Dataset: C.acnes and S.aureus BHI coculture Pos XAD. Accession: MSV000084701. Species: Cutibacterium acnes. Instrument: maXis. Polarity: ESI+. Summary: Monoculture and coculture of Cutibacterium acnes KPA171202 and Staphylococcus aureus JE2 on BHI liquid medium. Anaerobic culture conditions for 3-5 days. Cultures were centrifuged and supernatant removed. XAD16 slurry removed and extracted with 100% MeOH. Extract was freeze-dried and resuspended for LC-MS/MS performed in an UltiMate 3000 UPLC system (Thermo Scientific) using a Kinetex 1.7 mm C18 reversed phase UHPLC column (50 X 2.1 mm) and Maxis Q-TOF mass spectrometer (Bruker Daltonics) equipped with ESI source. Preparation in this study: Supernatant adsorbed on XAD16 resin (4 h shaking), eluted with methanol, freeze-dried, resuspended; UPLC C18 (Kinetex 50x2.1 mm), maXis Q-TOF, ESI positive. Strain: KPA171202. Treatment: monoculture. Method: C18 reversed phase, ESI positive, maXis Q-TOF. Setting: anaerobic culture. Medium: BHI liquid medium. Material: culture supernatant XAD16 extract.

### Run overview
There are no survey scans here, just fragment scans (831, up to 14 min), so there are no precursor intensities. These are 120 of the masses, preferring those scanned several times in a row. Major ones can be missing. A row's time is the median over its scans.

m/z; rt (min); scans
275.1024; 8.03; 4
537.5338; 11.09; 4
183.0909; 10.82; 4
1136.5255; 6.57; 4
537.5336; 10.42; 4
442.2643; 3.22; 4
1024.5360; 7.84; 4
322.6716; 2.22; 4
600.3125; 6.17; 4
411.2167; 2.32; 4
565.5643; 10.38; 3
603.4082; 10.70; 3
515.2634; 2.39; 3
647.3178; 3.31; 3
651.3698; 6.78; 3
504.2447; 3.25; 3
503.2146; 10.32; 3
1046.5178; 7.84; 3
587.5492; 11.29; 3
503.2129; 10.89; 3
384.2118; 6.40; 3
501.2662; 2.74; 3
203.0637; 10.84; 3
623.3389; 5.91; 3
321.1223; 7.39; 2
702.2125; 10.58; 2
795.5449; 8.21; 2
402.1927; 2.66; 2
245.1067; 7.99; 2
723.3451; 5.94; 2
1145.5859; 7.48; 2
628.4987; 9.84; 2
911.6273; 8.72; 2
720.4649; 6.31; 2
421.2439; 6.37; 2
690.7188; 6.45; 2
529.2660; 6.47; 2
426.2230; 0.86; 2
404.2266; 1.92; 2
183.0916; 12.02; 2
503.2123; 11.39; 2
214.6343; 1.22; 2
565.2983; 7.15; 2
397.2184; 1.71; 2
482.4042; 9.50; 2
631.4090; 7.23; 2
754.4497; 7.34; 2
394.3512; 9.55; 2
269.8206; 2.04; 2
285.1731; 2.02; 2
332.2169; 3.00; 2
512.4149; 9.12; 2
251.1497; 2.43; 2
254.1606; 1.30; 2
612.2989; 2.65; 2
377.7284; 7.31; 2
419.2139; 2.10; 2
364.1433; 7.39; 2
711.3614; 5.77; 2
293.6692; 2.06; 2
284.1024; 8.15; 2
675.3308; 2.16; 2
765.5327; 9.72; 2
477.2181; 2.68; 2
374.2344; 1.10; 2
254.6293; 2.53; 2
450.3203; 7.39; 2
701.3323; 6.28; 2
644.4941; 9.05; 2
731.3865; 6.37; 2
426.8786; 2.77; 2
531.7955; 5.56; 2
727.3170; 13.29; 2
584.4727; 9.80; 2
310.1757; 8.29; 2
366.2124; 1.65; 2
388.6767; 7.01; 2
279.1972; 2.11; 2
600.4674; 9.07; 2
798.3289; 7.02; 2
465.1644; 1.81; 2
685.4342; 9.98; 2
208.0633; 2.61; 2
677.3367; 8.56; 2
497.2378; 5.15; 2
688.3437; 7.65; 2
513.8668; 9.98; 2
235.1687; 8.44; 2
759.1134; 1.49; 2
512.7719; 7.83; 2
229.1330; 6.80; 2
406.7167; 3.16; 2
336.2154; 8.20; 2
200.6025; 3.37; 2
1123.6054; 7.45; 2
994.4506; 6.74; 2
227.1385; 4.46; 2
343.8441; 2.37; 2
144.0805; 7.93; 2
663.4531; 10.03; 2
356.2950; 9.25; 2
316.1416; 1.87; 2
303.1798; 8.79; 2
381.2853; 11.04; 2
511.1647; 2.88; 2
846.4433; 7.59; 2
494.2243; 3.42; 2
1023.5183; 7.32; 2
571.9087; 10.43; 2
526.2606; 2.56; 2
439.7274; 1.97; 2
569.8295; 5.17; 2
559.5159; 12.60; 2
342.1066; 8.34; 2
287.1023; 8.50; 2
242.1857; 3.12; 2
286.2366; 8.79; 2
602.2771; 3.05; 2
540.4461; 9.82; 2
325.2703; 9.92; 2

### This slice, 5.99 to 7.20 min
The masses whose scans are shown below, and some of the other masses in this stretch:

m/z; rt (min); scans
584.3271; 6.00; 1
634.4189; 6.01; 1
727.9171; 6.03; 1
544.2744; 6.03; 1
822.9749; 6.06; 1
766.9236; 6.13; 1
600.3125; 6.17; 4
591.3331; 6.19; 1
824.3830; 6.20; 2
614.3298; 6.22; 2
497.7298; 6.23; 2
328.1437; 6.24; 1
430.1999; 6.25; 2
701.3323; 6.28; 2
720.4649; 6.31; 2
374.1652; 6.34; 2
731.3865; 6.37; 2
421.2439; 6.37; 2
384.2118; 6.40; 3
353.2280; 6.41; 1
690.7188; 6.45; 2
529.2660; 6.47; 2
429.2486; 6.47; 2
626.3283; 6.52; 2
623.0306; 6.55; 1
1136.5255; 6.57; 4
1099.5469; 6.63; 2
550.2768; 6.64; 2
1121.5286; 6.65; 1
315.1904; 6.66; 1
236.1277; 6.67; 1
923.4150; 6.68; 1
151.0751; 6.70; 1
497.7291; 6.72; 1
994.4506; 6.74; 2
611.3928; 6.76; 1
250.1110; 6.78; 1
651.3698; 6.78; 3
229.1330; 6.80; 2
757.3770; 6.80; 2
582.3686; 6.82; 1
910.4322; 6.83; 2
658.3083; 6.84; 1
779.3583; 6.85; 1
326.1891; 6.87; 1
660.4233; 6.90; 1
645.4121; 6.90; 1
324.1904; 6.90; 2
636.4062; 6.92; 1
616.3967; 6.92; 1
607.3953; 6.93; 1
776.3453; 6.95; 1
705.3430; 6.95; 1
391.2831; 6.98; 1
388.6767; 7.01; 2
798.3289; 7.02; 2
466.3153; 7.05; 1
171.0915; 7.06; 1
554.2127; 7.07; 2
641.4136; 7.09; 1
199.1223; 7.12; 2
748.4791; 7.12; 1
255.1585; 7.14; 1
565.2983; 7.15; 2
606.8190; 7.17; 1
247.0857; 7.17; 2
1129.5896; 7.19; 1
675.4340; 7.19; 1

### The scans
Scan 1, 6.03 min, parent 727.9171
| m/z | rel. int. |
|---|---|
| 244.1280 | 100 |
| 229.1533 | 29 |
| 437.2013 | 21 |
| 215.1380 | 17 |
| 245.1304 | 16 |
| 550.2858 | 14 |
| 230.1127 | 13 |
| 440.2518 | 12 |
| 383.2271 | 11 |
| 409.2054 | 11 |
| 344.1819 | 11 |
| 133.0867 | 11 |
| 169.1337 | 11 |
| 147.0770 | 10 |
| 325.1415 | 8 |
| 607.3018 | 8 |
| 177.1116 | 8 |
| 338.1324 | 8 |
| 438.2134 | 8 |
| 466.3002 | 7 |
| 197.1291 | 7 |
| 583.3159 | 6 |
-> Low-mass fragments fit 169.1337 C9H17N2O+, 133.0867 C6H13O3+.

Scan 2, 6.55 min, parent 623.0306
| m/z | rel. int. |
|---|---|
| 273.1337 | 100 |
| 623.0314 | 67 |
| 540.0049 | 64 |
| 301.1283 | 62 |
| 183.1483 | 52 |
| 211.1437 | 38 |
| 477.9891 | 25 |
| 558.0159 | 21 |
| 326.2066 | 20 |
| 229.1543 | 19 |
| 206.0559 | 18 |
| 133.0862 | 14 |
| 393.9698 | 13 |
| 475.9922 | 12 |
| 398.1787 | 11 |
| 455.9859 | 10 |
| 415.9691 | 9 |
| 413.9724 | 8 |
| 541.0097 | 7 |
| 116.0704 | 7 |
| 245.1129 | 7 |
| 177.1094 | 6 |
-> Low-mass fragments fit 133.0862 C6H13O3+, 116.0704 C5H10NO2+.

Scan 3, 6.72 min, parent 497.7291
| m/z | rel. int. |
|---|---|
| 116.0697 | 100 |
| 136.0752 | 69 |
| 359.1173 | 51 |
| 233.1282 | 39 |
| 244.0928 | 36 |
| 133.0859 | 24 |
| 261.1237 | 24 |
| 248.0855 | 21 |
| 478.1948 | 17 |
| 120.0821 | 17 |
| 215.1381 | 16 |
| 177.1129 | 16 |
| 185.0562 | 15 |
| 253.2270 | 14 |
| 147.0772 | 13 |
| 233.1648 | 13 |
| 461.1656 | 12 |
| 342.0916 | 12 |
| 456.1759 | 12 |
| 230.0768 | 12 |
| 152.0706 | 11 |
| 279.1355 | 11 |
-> Low-mass fragments fit 152.0706 C8H10NO2+, 133.0859 C6H13O3+, 116.0697 C5H10NO2+. Commonly read as 133.0859 (polyethylene glycol unit), though other structures fit.

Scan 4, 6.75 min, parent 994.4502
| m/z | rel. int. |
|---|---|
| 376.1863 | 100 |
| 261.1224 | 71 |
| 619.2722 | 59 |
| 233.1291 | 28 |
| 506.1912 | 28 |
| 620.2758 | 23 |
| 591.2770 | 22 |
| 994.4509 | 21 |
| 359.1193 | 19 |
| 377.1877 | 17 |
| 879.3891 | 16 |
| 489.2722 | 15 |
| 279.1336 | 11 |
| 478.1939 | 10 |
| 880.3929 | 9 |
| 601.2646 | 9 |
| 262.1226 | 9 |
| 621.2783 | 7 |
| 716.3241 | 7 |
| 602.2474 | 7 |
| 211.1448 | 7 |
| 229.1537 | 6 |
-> Ion formula probably C47H64N9O15+. Estimated probability 0.61.
Peak formulas, by exact mass:
  211.1448 = C11H19N2O2+
  229.1537 = C11H21N2O3+
  233.1291 = C13H17N2O2+
  261.1224 = C14H17N2O3+
  994.4509 = precursor

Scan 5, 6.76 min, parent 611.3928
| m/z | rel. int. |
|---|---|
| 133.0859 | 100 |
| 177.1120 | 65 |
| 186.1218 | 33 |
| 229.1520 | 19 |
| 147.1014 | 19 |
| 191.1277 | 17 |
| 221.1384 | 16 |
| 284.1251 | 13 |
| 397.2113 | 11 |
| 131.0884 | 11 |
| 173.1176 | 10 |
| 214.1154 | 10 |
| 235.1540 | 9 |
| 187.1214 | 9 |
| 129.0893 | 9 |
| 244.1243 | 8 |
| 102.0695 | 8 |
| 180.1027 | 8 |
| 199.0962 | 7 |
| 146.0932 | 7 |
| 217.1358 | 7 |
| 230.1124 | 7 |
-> Low-mass fragments fit 173.1176 C9H17O3+, 133.0859 C6H13O3+. Commonly read as 133.0859 (polyethylene glycol unit), though other structures fit.

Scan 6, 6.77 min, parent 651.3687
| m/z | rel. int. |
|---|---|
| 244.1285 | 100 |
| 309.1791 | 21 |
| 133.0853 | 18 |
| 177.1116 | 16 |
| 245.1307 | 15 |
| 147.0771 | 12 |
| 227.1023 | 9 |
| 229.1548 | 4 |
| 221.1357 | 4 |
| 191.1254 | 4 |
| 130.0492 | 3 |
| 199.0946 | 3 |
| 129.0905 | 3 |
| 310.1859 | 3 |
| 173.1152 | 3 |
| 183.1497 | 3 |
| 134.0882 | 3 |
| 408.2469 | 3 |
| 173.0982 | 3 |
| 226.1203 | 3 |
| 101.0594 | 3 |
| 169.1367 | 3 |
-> The ion is C31H51N6O9+. A better scan would help confirm this. Estimated probability 0.93.
Peak formulas, by exact mass:
  147.0771 = C5H11N2O3+
  229.1548 = C11H21N2O3+
  244.1285 = C10H18N3O4+
  309.1791 = C16H25N2O4+

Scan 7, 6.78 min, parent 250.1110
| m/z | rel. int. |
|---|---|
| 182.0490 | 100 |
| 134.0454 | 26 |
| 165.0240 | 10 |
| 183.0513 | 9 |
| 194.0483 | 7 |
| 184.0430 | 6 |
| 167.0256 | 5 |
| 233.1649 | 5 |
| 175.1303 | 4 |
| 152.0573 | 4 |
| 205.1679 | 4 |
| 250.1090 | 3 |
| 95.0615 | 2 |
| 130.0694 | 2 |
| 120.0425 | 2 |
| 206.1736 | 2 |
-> Neutral losses: C5H8 to 182.0490.

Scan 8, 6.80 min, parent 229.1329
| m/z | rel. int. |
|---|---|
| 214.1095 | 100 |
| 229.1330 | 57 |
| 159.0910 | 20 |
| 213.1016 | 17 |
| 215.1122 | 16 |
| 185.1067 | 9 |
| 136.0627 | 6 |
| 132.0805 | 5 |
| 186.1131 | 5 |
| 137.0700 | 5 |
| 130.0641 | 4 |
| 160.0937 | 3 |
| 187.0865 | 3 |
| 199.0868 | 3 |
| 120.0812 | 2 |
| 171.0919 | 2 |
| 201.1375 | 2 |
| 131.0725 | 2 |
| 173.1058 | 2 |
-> Likely Aureusimine B, CC(C)c1ncc(Cc2ccccc2)[nH]c1=O (C14H16N2O, [M+H]+). Estimated probability 0.72. Likely class: Diazines.
Structure candidates for C14H16N2O [M+H]+, most likely first:
  Aureusimine B, CC(C)c1ncc(Cc2ccccc2)[nH]c1=O, p=0.72
  none of these, p=0.28
Peak formulas, by exact mass:
  130.0641 = C9H8N+ (loss of C5H9NO)
  132.0805 = C9H10N+ (loss of C5H7NO)
  137.0700 = C7H9N2O+ from *c1cnc(C(C)C)c(=O)[nH]1
  159.0910 = C10H11N2+ (loss of C4H6O)
  185.1067 = C12H13N2+ (loss of C2H4O)
  213.1016 = C13H13N2O+ (loss of CH4)
  214.1095 = C13H14N2O+•
  229.1330 = precursor

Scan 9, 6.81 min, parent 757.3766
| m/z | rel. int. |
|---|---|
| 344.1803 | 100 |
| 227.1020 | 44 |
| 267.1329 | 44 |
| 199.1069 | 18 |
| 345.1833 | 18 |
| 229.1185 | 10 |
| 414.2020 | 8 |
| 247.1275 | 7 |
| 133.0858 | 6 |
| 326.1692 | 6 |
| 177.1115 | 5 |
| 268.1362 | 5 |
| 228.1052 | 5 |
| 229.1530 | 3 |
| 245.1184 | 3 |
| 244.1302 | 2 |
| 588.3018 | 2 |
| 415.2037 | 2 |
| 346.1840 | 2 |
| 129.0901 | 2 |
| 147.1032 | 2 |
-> Ion formula probably C37H53N6O11+. Estimated probability 0.78.
Peak formulas, by exact mass:
  199.1069 = C9H15N2O3+
  227.1020 = C10H15N2O4+
  247.1275 = C10H19N2O5+
  267.1329 = C13H19N2O4+
  344.1803 = C15H26N3O6+
  414.2020 = C22H28N3O5+

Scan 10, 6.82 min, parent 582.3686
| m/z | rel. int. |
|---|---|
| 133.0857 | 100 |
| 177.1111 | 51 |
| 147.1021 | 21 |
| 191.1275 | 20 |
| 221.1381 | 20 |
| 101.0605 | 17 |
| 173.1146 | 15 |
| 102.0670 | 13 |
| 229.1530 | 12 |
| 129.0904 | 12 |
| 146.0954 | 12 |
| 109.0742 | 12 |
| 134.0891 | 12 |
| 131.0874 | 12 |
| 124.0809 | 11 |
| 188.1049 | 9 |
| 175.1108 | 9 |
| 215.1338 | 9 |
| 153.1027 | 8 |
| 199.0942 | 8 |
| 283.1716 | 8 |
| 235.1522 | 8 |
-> Low-mass fragments fit 153.1027 C8H13N2O+, 147.1021 C7H15O3+, 146.0954 C10H12N+, 101.0605 C5H9O2+.

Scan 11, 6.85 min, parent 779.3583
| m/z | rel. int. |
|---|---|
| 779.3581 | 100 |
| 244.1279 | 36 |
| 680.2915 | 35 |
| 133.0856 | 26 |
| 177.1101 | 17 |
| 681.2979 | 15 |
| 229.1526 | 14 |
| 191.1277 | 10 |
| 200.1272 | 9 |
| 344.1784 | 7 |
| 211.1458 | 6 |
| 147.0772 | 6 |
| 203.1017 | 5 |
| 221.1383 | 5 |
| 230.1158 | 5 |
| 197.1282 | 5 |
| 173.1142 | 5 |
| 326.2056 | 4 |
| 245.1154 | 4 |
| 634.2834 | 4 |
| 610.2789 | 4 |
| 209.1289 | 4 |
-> Ion formula probably C37H52N6NaO11+. Another ion of the same compound would help confirm this. Estimated probability 0.75.
Peak formulas, by exact mass:
  147.0772 = C8H12NaO+
  197.1282 = C10H17N2O2+
  200.1272 = C10H18NO3+
  229.1526 = C9H22N2NaO3+
  244.1279 = C10H18N3O4+
  779.3581 = precursor

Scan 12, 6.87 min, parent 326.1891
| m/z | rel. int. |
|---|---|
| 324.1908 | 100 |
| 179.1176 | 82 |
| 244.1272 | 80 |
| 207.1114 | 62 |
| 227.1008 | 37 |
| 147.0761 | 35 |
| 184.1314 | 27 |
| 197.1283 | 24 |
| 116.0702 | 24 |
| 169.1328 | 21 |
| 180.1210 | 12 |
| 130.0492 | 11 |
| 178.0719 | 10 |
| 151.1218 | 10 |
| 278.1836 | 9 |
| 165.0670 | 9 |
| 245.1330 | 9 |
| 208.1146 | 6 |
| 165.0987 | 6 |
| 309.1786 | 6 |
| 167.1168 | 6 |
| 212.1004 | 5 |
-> Low-mass fragments fit 151.1218 C9H15N2+, 116.0702 C5H10NO2+.

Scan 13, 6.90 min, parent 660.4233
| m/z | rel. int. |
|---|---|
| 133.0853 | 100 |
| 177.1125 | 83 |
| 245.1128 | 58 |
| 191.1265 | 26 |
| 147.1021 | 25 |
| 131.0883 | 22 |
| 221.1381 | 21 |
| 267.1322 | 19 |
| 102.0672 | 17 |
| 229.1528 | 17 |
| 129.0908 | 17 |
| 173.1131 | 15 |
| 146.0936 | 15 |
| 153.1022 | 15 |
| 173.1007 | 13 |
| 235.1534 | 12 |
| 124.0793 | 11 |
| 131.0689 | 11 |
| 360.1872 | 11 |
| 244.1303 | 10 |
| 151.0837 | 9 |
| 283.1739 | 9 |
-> Low-mass fragments fit 153.1022 C8H13N2O+, 147.1021 C7H15O3+.

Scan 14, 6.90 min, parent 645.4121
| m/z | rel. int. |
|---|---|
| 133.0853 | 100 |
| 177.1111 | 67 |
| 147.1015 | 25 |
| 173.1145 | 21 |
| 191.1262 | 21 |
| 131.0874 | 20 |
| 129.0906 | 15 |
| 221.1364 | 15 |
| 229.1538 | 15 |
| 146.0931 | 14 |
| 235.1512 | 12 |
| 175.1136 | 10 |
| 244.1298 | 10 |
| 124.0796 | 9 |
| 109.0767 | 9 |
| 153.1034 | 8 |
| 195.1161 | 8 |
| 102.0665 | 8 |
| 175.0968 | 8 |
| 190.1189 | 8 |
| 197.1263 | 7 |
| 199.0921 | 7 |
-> Low-mass fragments fit 147.1015 C7H15O3+, 109.0767 C6H9N2+.

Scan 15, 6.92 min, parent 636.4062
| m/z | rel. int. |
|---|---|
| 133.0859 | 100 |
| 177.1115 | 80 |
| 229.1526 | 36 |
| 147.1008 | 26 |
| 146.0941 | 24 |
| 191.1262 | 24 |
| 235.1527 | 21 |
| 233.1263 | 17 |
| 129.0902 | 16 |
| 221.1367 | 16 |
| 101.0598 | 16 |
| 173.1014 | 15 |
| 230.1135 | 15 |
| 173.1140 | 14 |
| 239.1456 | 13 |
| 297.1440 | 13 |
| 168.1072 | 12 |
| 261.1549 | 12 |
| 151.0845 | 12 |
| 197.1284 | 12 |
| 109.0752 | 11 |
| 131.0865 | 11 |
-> Low-mass fragments fit 133.0859 C6H13O3+, 109.0752 C6H9N2+, 101.0598 C5H9O2+. Commonly read as 133.0859 (polyethylene glycol unit), though other structures fit.

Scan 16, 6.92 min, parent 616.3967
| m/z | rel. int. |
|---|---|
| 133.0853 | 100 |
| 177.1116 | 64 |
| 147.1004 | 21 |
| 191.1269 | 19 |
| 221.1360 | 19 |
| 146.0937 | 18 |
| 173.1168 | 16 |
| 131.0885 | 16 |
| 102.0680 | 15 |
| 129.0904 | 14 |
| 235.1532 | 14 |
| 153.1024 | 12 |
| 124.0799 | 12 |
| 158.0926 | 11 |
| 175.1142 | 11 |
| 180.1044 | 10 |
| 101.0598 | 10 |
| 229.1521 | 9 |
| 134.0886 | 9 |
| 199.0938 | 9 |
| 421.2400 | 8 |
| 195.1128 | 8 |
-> Low-mass fragments fit 153.1024 C8H13N2O+, 101.0598 C5H9O2+.

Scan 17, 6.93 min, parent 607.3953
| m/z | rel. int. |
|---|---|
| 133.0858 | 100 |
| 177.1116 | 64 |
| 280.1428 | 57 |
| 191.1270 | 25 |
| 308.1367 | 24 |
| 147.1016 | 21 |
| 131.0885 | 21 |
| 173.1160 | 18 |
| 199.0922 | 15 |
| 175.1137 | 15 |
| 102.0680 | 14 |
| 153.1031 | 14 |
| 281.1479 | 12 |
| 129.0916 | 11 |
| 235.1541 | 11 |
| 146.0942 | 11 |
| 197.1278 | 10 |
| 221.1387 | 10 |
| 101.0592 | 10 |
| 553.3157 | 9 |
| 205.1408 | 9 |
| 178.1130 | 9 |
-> Low-mass fragments fit 147.1016 C7H15O3+, 129.0916 C7H13O2+.

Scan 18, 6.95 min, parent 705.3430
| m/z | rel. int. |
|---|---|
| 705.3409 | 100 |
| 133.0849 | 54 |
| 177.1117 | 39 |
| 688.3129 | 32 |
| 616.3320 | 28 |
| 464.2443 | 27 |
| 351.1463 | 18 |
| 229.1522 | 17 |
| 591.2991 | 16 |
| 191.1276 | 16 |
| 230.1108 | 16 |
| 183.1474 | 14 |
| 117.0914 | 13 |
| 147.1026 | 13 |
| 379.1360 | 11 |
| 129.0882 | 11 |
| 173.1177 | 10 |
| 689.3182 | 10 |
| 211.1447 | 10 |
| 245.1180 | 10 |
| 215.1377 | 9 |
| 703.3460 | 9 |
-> Low-mass fragments fit 173.1177 C9H17O3+, 117.0914 C6H13O2+.

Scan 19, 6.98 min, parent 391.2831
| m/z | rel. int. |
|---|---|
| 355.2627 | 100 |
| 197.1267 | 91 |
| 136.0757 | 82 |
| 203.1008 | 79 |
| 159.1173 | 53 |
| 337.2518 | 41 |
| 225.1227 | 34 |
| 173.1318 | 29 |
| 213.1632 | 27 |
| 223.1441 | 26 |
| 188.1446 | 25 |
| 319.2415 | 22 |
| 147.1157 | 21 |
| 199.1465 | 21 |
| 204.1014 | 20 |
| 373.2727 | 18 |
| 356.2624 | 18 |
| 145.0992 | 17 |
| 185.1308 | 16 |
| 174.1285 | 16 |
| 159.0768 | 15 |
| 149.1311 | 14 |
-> [M+H-H2O]+ of C24H40O5; a weak lead is Muricholic acid, CC(CCC(=O)O)C1CCC2C3C(O)C(O)C4CC(O)CCC4(C)C3CCC12C or something close to it. Some main peaks are unassigned, so the spectrum may be mixed.

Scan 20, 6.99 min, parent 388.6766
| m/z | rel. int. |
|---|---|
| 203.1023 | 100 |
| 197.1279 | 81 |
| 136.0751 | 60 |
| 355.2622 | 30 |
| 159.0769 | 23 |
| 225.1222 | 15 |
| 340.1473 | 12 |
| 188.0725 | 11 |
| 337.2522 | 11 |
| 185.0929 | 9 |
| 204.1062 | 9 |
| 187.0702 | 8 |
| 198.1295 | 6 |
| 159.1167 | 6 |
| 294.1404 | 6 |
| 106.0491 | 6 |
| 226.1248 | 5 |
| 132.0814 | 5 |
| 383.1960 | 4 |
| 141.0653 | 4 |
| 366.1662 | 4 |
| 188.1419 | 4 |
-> Low-mass fragments fit 159.1167 C12H15+, 106.0491 C3H8NO3+.

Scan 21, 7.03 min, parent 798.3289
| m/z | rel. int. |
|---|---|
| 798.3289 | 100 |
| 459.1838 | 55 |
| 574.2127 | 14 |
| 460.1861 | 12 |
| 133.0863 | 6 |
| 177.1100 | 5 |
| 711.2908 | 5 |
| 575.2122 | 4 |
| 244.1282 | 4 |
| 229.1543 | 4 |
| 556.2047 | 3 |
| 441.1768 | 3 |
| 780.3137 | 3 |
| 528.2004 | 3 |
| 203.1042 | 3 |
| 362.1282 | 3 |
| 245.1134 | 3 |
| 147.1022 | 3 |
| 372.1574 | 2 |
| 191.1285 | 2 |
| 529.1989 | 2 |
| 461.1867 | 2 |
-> Ion C35H49N7NaO13+, likely [M+Na]+ of C35H49N7O13; structure open. Another ion of the same compound would help confirm this. Estimated probability 0.78.
Peak formulas, by exact mass:
  133.0863 = C6H13O3+
  147.1022 = C7H15O3+
  711.2908 = C32H44N6NaO11+ (loss of C3H5NO2)
  780.3137 = C35H47N7NaO12+ (loss of H2O)
  798.3289 = precursor

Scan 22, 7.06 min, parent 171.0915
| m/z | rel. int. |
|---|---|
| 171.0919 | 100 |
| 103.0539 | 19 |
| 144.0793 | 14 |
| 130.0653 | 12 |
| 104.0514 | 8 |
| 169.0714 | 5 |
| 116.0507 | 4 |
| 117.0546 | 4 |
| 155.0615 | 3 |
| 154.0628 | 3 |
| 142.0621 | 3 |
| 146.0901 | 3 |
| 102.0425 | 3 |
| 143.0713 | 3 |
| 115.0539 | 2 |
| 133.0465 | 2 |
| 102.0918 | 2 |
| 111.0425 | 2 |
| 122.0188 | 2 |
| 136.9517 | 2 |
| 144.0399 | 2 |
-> Ion formula probably C11H11N2+. A better scan would help confirm this.

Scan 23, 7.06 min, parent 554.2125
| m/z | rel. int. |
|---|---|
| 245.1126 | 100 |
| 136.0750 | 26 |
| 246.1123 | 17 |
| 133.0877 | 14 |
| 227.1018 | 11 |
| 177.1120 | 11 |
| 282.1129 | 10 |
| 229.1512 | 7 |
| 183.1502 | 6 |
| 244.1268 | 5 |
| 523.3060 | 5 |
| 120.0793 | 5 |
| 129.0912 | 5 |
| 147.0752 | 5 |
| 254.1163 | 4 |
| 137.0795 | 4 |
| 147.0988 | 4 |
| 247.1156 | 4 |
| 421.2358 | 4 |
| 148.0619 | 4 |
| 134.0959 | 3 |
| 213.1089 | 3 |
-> Ion C28H32N3O9+, likely [M+H]+ of C28H31N3O9; structure open. Estimated probability 0.72.
Peak formulas, by exact mass:
  129.0912 = C7H13O2+
  133.0877 = C9H11N+•
  136.0750 = C8H10NO+
  147.0752 = C5H11N2O3+
  177.1120 = C8H17O4+
  227.1018 = C10H15N2O4+
  245.1126 = C10H17N2O5+
  246.1123 = C14H16NO3+
  254.1163 = C16H16NO2+
  282.1129 = C17H16NO3+

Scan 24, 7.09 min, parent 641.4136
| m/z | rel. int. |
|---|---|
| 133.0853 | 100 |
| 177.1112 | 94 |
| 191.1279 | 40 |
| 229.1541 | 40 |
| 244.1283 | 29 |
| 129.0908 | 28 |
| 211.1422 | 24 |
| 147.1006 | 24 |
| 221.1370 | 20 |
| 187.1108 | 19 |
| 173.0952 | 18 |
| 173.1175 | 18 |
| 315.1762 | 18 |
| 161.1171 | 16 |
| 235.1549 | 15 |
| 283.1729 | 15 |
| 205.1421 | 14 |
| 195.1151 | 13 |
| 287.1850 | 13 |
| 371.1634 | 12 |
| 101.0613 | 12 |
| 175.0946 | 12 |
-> Low-mass fragments fit 173.1175 C9H17O3+, 161.1171 C8H17O3+.

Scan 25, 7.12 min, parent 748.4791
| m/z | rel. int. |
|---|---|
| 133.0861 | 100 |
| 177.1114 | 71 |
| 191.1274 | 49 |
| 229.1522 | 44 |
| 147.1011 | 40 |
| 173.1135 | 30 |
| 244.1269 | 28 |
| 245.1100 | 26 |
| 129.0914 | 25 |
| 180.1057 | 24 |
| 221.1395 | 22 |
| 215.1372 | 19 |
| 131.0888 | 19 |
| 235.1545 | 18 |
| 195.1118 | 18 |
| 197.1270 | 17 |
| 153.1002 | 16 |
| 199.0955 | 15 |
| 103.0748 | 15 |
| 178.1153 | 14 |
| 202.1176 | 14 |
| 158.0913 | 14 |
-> Low-mass fragments fit 158.0913 C6H12N3O2+, 133.0861 C6H13O3+, 129.0914 C7H13O2+. Commonly read as 133.0861 (polyethylene glycol unit), though other structures fit.

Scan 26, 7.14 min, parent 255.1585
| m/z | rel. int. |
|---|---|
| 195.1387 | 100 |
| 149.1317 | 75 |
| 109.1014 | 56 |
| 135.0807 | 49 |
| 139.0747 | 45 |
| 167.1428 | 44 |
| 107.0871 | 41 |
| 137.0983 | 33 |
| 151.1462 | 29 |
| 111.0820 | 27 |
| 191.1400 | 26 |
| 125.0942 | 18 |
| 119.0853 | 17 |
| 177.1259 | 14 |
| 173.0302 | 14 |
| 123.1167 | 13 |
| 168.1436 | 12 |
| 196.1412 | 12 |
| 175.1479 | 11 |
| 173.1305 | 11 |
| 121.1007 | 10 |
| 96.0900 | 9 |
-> Ion C14H23O4+, likely [M+H]+ of C14H22O4; structure open. A better scan would help confirm this. Estimated probability 0.85.
Peak formulas, by exact mass:
  109.1014 = C8H13+
  119.0853 = C9H11+
  121.1007 = C9H13+
  123.1167 = C9H15+
  135.0807 = C9H11O+
  139.0747 = C8H11O2+
  149.1317 = C11H17+
  167.1428 = C11H19O+ (loss of C3H4O3)
  175.1479 = C13H19+ (loss of CH4O4)
  177.1259 = C12H17O+ (loss of C2H6O3)
  195.1387 = C12H19O2+ (loss of C2H4O2)

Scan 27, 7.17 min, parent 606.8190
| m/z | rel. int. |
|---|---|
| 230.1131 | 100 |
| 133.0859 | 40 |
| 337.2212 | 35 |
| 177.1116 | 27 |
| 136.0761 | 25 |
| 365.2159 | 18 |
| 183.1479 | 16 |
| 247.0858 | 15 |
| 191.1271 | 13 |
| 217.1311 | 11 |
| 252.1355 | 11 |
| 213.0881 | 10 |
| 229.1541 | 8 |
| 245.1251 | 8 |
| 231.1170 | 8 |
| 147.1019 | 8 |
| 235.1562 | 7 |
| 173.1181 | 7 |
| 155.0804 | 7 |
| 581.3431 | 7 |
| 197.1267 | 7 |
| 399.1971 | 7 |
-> Low-mass fragments fit 147.1019 C7H15O3+, 136.0761 C8H10NO+, 133.0859 C6H13O3+. Commonly read as 136.0761 (tyrosine immonium), 133.0859 (polyethylene glycol unit), though other structures fit.

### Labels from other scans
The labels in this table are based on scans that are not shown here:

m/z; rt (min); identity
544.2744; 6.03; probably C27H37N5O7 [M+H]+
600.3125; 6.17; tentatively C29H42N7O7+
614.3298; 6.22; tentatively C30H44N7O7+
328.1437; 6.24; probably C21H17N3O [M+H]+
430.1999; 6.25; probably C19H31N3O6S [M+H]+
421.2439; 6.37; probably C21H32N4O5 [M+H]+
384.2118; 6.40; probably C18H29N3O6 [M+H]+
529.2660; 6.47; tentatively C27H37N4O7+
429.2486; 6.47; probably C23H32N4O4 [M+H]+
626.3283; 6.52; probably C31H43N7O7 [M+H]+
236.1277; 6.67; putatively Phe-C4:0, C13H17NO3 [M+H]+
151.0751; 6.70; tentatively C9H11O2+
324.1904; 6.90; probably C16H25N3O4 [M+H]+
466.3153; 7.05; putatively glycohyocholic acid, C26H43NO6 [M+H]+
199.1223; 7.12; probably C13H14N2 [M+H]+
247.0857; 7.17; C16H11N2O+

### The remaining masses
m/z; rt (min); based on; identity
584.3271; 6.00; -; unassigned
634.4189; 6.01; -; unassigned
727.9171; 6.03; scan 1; unassigned
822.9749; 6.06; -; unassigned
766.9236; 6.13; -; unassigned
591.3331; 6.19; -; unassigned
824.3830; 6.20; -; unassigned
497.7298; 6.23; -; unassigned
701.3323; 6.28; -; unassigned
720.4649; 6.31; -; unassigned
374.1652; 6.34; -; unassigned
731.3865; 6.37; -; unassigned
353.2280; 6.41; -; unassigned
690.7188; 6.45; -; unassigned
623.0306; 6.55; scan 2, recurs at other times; unassigned (perhaps background, or a peak's tail)
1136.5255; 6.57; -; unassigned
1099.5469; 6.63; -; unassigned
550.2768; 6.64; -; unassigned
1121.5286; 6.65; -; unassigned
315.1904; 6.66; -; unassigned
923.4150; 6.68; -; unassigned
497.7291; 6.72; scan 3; unassigned
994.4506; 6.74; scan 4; tentatively C47H64N9O15+
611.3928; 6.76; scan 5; unassigned
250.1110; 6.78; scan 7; unassigned
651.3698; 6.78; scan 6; probably C31H51N6O9+
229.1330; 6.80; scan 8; likely Aureusimine B, C14H16N2O [M+H]+
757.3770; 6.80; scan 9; tentatively C37H53N6O11+
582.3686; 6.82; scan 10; unassigned
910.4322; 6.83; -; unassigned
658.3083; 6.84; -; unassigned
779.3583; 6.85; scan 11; tentatively C37H52N6NaO11+
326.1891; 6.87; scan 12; unassigned
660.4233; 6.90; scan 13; unassigned
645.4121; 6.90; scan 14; unassigned
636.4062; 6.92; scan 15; unassigned
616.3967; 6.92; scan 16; unassigned
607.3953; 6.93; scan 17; unassigned
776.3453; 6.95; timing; probably [M+H]+ of the molecule that gives 798.3289 (C35H49N7O13)
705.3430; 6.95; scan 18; unassigned
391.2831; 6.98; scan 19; tentatively Muricholic acid or an isomer, C24H40O5 [M+H-H2O]+ (the spectrum may be mixed)
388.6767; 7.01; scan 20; unassigned
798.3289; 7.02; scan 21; probably C35H49N7O13 [M+Na]+
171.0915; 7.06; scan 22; tentatively C11H11N2+
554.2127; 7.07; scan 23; probably C28H31N3O9 [M+H]+
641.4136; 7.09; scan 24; unassigned
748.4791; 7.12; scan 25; unassigned
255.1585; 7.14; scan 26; probably C14H22O4 [M+H]+
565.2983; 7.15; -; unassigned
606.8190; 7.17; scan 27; unassigned
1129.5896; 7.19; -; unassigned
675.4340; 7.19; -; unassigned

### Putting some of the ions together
- At 7.02 min, 2 masses probably come from one molecule, C35H49N7O13: 798.3289 [M+Na]+ and 776.3453 [M+H]+.